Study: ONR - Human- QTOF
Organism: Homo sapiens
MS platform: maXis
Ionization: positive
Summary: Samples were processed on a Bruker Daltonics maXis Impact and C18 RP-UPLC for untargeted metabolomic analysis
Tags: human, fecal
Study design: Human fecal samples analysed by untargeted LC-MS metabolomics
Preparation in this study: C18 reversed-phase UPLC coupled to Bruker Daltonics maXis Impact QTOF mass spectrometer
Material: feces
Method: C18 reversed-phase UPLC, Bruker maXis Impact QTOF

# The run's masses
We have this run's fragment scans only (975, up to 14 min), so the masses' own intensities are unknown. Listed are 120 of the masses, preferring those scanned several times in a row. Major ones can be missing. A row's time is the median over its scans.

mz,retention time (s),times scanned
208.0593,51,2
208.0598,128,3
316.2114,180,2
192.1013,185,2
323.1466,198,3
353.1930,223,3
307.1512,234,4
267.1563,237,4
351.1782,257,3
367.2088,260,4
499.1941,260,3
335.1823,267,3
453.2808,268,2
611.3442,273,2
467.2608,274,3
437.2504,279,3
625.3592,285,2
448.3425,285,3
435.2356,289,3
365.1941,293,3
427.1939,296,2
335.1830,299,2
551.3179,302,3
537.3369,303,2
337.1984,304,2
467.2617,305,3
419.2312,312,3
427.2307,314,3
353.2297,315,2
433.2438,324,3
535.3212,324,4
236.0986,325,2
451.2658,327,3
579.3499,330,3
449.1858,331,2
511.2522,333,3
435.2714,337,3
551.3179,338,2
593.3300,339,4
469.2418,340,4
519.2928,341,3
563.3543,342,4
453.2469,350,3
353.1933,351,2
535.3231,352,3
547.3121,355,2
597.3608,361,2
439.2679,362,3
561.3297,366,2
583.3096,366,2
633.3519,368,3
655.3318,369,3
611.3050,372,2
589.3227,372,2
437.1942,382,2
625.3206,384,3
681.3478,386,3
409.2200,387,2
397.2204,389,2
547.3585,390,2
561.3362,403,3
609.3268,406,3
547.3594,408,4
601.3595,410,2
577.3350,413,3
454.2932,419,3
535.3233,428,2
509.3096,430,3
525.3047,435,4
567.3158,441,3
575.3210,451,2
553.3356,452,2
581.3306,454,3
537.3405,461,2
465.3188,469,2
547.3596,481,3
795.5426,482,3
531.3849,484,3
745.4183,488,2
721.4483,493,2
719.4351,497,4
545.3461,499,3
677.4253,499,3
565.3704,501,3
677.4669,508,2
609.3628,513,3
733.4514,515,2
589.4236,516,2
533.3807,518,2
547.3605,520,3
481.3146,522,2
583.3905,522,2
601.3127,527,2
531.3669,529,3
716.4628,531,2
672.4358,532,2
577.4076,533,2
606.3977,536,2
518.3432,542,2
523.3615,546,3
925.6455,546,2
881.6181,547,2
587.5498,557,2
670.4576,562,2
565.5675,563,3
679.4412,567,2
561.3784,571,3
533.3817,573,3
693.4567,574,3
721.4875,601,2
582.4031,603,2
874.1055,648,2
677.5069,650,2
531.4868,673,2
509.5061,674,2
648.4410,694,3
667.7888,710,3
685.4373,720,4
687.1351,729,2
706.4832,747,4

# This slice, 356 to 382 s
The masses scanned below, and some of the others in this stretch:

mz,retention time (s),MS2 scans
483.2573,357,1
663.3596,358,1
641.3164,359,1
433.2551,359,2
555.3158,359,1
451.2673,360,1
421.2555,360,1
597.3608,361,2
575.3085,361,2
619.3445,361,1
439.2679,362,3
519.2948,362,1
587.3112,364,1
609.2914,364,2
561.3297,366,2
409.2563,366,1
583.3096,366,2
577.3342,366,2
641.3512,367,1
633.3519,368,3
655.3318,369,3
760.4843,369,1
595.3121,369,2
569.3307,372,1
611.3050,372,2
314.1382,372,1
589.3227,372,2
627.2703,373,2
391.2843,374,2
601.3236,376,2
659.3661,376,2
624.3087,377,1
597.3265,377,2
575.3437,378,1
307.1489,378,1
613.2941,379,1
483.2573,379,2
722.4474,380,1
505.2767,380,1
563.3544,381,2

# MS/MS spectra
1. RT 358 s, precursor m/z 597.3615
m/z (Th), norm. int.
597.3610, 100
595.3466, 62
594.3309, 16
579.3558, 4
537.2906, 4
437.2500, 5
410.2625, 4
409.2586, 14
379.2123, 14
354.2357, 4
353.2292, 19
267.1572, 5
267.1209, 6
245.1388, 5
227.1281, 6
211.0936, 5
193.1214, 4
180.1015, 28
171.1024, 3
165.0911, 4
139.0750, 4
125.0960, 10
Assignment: Best ion formula, uncertain: C33H49N4O6+. Confidence 0.81. Class: Tetrapyrroles and derivatives. A better scan would help confirm this.
Fragment ions: 125.0960 = C8H13O+; 139.0750 = C8H11O2+; 165.0911 = C10H13O2+; 180.1015 = C10H14NO2+; 193.1214 = C12H17O2+; 353.2292 = C18H31N3O4+•; 579.3558 = C33H47N4O5+; 597.3610 = C33H49N4O6+ (precursor)

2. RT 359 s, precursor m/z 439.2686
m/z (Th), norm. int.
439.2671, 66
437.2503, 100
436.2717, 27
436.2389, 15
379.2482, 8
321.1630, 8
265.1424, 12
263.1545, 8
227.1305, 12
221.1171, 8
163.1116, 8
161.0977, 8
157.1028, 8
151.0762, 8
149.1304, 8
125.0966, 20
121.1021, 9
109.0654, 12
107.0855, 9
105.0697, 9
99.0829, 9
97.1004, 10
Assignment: Best ion formula, uncertain: C24H39O7+.

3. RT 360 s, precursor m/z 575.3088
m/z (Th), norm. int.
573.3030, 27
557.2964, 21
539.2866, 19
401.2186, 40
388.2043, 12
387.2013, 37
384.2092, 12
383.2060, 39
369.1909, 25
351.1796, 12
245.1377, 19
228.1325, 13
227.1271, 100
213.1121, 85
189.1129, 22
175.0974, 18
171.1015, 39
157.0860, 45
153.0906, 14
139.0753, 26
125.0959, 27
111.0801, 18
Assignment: Best ion formula, uncertain: C28H47O12+.
Fragment ions: 111.0801 = C7H11O+; 125.0959 = C8H13O+; 139.0753 = C8H11O2+; 153.0906 = C9H13O2+; 157.0860 = C8H13O3+; 171.1015 = C9H15O3+; 213.1121 = C11H17O4+; 227.1271 = C12H19O4+; 245.1377 = C12H21O5+; 351.1796 = C19H27O6+; 369.1909 = C19H29O7+; 383.2060 = C20H31O7+; 387.2013 = C19H31O8+; 539.2866 = C28H43O10+; 557.2964 = C28H45O11+

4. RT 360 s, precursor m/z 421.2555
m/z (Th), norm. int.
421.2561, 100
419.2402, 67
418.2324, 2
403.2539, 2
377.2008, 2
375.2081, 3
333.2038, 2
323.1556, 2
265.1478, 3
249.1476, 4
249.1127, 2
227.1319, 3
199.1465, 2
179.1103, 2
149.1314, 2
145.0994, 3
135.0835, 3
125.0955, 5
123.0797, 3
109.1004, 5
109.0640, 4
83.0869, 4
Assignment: Best ion formula, uncertain: C22H38NaO6+.

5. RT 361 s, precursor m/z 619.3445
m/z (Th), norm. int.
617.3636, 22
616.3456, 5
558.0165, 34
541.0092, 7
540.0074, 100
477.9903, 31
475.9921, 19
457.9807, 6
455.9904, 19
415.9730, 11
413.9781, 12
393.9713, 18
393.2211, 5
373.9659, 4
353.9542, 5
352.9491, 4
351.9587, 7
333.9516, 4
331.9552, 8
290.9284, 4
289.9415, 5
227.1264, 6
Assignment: Best ion formula, uncertain: C33H48N4NaO6+. A better scan would help confirm this. Some main peaks are unassigned, so the spectrum may be mixed.

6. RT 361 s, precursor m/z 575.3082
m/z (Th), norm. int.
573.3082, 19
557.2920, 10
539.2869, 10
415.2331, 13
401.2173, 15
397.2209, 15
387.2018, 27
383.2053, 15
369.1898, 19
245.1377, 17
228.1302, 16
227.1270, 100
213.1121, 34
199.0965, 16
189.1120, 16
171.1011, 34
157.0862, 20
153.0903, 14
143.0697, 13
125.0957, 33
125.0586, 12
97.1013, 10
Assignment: Best ion formula, uncertain: C28H47O12+.
Fragment ions: 97.1013 = C7H13+; 125.0586 = C7H9O2+; 125.0957 = C8H13O+; 143.0697 = C7H11O3+; 153.0903 = C9H13O2+; 157.0862 = C8H13O3+; 171.1011 = C9H15O3+; 189.1120 = C9H17O4+; 199.0965 = C10H15O4+; 213.1121 = C11H17O4+; 227.1270 = C12H19O4+; 245.1377 = C12H21O5+; 369.1898 = C19H29O7+; 383.2053 = C20H31O7+; 387.2018 = C19H31O8+; 397.2209 = C21H33O7+; 401.2173 = C20H33O8+; 415.2331 = C21H35O8+; 539.2869 = C28H43O10+

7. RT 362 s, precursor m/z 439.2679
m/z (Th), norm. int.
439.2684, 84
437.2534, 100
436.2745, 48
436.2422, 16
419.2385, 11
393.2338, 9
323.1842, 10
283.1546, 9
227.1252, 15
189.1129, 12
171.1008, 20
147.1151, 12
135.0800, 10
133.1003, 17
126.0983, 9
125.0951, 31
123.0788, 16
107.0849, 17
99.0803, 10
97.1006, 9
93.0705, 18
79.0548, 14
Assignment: Small ions: 133.1003 C10H13+, 107.0849 C8H11+, 99.0803 C6H11O+, 97.1006 C7H13+, 93.0705 C7H9+, 79.0548 C6H7+.

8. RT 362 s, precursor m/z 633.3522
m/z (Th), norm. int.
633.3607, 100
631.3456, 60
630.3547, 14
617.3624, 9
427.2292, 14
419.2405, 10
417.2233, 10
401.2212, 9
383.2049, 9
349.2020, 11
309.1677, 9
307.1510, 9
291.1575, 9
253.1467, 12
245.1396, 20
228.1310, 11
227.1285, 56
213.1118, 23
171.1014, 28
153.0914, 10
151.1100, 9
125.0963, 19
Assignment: Small ions: 171.1014 C9H15O3+, 153.0914 C9H13O2+, 125.0963 C8H13O+.

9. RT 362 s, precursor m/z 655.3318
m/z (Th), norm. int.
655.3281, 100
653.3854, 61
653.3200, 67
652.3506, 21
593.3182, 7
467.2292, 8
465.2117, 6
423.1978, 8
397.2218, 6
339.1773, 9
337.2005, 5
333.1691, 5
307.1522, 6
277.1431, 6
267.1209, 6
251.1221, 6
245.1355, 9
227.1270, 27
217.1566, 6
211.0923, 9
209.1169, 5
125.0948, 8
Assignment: Not annotated.

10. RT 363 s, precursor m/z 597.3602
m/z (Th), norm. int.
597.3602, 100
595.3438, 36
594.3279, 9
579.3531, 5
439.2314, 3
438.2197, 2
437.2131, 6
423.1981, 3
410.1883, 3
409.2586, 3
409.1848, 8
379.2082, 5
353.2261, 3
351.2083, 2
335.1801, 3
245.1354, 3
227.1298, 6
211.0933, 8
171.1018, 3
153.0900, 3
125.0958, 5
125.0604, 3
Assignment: Small ions: 171.1018 C9H15O3+, 125.0958 C8H13O+.

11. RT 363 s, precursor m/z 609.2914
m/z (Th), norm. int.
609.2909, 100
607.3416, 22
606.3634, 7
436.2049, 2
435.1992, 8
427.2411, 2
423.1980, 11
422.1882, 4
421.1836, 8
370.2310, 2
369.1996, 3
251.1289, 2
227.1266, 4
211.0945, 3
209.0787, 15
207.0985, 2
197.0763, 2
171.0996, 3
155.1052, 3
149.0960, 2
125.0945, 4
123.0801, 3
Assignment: Small ions: 149.0960 C10H13O+.

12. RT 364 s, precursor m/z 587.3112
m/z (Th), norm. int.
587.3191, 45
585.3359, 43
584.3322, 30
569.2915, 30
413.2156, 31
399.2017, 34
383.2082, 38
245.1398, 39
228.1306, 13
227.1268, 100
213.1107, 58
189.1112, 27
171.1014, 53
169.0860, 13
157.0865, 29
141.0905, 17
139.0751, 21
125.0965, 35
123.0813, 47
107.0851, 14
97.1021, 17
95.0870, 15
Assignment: Small ions: 171.1014 C9H15O3+, 125.0965 C8H13O+, 107.0851 C8H11+.

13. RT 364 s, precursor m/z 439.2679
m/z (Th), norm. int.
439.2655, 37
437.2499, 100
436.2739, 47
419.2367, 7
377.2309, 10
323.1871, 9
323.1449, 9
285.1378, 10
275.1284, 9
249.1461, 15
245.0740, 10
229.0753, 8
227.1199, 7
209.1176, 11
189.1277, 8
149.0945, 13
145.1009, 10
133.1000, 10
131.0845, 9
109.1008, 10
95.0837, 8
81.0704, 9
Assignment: Small ions: 145.1009 C11H13+, 131.0845 C10H11+, 109.1008 C8H13+, 81.0704 C6H9+.

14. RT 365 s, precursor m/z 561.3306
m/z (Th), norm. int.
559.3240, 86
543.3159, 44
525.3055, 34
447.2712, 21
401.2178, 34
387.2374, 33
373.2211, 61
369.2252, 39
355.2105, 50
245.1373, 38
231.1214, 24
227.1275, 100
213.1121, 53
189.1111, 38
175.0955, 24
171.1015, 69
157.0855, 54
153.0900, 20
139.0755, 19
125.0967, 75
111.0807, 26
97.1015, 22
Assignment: Small ions: 171.1015 C9H15O3+, 139.0755 C8H11O2+, 125.0967 C8H13O+, 111.0807 C7H11O+, 97.1015 C7H13+.

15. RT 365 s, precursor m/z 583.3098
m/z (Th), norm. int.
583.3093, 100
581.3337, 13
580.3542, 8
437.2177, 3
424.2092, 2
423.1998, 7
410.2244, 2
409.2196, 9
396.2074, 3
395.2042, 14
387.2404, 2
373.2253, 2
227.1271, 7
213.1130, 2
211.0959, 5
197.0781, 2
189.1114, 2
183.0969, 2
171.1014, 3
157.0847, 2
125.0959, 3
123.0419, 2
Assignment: Best ion formula, uncertain: C28H48NaO11+.
Fragment ions: 123.0419 = C5H8NaO2+; 125.0959 = C8H13O+; 171.1014 = C9H15O3+; 189.1114 = C9H17O4+; 197.0781 = C8H14NaO4+; 211.0959 = C11H15O4+; 227.1271 = C12H19O4+; 423.1998 = C20H32NaO8+; 583.3093 = C28H48NaO11+ (precursor)

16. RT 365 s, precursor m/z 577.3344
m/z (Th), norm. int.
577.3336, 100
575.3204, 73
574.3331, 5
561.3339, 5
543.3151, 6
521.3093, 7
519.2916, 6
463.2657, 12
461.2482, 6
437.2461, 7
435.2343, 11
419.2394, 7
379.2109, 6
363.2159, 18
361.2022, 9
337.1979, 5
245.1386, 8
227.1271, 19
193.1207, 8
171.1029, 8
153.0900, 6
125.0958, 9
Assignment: Best ion formula, uncertain: C30H50NaO9+. Another ion of the same compound would help confirm this. Confidence 0.56.
Fragment ions: 125.0958 = C8H13O+; 153.0900 = C9H13O2+; 227.1271 = C12H19O4+; 245.1386 = C12H21O5+; 337.1979 = C17H30NaO5+; 361.2022 = C21H29O5+; 363.2159 = C21H31O5+; 379.2109 = C21H31O6+; 419.2394 = C22H36NaO6+; 435.2343 = C22H36NaO7+; 461.2482 = C24H38NaO7+; 463.2657 = C24H40NaO7+; 519.2916 = C27H44NaO8+; 577.3336 = C30H50NaO9+ (precursor)

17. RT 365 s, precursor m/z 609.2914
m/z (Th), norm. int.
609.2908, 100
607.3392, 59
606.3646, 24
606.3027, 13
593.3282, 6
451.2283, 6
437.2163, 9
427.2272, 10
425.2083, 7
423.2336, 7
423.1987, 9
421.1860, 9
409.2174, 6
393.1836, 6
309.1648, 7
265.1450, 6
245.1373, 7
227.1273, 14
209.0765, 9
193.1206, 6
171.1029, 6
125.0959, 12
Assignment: Small ions: 125.0959 C8H13O+.

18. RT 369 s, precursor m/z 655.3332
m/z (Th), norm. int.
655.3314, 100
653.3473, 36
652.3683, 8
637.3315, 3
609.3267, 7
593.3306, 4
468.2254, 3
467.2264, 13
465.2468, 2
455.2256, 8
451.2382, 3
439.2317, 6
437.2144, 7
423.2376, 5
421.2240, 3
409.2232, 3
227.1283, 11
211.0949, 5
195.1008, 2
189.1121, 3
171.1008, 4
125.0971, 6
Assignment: Best ion formula, uncertain: C31H52NaO13+.

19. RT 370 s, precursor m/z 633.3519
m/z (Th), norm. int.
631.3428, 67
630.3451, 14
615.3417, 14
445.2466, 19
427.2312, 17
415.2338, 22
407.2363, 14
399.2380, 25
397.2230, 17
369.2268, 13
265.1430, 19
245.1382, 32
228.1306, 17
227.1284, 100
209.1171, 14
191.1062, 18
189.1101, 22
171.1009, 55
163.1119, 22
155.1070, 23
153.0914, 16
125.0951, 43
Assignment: Losses from the precursor: H2O to 615.3417. Small ions: 163.1119 C11H15O+, 155.1070 C9H15O2+, 153.0914 C9H13O2+.

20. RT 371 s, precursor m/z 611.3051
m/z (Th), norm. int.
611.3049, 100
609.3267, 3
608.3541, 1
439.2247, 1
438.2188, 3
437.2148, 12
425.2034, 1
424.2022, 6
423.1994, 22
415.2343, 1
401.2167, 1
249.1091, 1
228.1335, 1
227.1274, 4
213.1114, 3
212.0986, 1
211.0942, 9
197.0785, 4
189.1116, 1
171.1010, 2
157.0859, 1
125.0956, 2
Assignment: Best ion formula, uncertain: C29H48NaO12+.
Fragment ions: 125.0956 = C8H13O+; 157.0859 = C8H13O3+; 171.1010 = C9H15O3+; 189.1116 = C9H17O4+; 197.0785 = C8H14NaO4+; 211.0942 = C9H16NaO4+; 213.1114 = C11H17O4+; 227.1274 = C12H19O4+; 401.2167 = C20H33O8+; 611.3049 = C29H48NaO12+ (precursor)

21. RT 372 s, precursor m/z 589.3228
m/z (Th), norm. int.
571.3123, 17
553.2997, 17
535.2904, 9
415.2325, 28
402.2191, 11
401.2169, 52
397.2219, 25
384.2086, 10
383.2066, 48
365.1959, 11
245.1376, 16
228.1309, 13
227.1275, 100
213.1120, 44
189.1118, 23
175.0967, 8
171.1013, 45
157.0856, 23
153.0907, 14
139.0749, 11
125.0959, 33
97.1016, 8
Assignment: Best ion formula, uncertain: C29H49O12+.
Fragment ions: 97.1016 = C7H13+; 125.0959 = C8H13O+; 139.0749 = C8H11O2+; 153.0907 = C9H13O2+; 157.0856 = C8H13O3+; 171.1013 = C9H15O3+; 175.0967 = C8H15O4+; 189.1118 = C9H17O4+; 213.1120 = C11H17O4+; 227.1275 = C12H19O4+; 245.1376 = C12H21O5+; 365.1959 = C20H29O6+; 383.2066 = C20H31O7+; 397.2219 = C21H33O7+; 401.2169 = C20H33O8+; 415.2325 = C21H35O8+; 535.2904 = C29H43O9+; 553.2997 = C29H45O10+; 571.3123 = C29H47O11+

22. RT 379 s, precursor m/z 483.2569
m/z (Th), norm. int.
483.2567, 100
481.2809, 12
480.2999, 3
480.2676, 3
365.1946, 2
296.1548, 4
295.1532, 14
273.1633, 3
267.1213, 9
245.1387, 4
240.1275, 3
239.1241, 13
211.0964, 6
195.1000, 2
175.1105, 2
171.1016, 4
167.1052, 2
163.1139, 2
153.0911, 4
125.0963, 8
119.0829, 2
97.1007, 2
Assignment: C23H40NaO9+; most likely C23H40O9 as [M+Na]+. No structure assigned. Confidence 0.97. Class: Glycerolipids.
Fragment ions: 97.1007 = C7H13+; 125.0963 = C8H13O+; 153.0911 = C9H13O2+; 171.1016 = C9H15O3+; 211.0964 = C11H15O4+; 239.1241 = C11H20NaO4+; 245.1387 = C12H21O5+; 267.1213 = C14H19O5+; 295.1532 = C16H23O5+; 483.2567 = C23H40NaO9+ (precursor)

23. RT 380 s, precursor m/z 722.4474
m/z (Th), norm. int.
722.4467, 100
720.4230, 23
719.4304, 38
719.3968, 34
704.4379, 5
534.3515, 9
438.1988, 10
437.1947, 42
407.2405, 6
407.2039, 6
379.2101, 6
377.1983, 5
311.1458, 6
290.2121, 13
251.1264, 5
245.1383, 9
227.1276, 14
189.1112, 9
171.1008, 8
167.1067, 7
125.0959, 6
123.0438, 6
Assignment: Losses from the precursor: H2O to 704.4379. Small ions: 125.0959 C8H13O+, 123.0438 C7H7O2+.

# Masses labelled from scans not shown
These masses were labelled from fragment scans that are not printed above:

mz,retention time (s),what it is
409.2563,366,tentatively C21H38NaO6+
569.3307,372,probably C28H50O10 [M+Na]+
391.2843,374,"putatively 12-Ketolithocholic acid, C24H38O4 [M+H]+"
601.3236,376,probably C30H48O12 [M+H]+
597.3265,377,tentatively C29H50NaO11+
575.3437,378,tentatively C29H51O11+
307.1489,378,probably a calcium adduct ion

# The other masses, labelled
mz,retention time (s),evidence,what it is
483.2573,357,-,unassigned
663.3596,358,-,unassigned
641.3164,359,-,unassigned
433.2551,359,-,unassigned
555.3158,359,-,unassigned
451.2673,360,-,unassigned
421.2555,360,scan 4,tentatively C22H38NaO6+
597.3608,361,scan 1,tentatively C33H49N4O6+
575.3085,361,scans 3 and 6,tentatively C28H47O12+
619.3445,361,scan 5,tentatively C33H48N4NaO6+ (the spectrum may be mixed)
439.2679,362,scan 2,tentatively C24H39O7+
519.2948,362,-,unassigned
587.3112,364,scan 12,unassigned
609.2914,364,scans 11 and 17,unassigned
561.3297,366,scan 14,unassigned
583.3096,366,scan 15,tentatively C28H48NaO11+
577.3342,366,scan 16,tentatively C30H50NaO9+
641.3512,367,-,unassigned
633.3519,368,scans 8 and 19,unassigned
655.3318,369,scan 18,tentatively C31H52NaO13+
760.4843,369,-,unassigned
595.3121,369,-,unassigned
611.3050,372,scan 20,tentatively C29H48NaO12+
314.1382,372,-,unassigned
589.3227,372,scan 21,tentatively C29H49O12+
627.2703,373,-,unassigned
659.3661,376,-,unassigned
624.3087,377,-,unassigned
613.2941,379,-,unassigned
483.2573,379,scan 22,probably C23H40O9 [M+Na]+
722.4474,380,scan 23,unassigned
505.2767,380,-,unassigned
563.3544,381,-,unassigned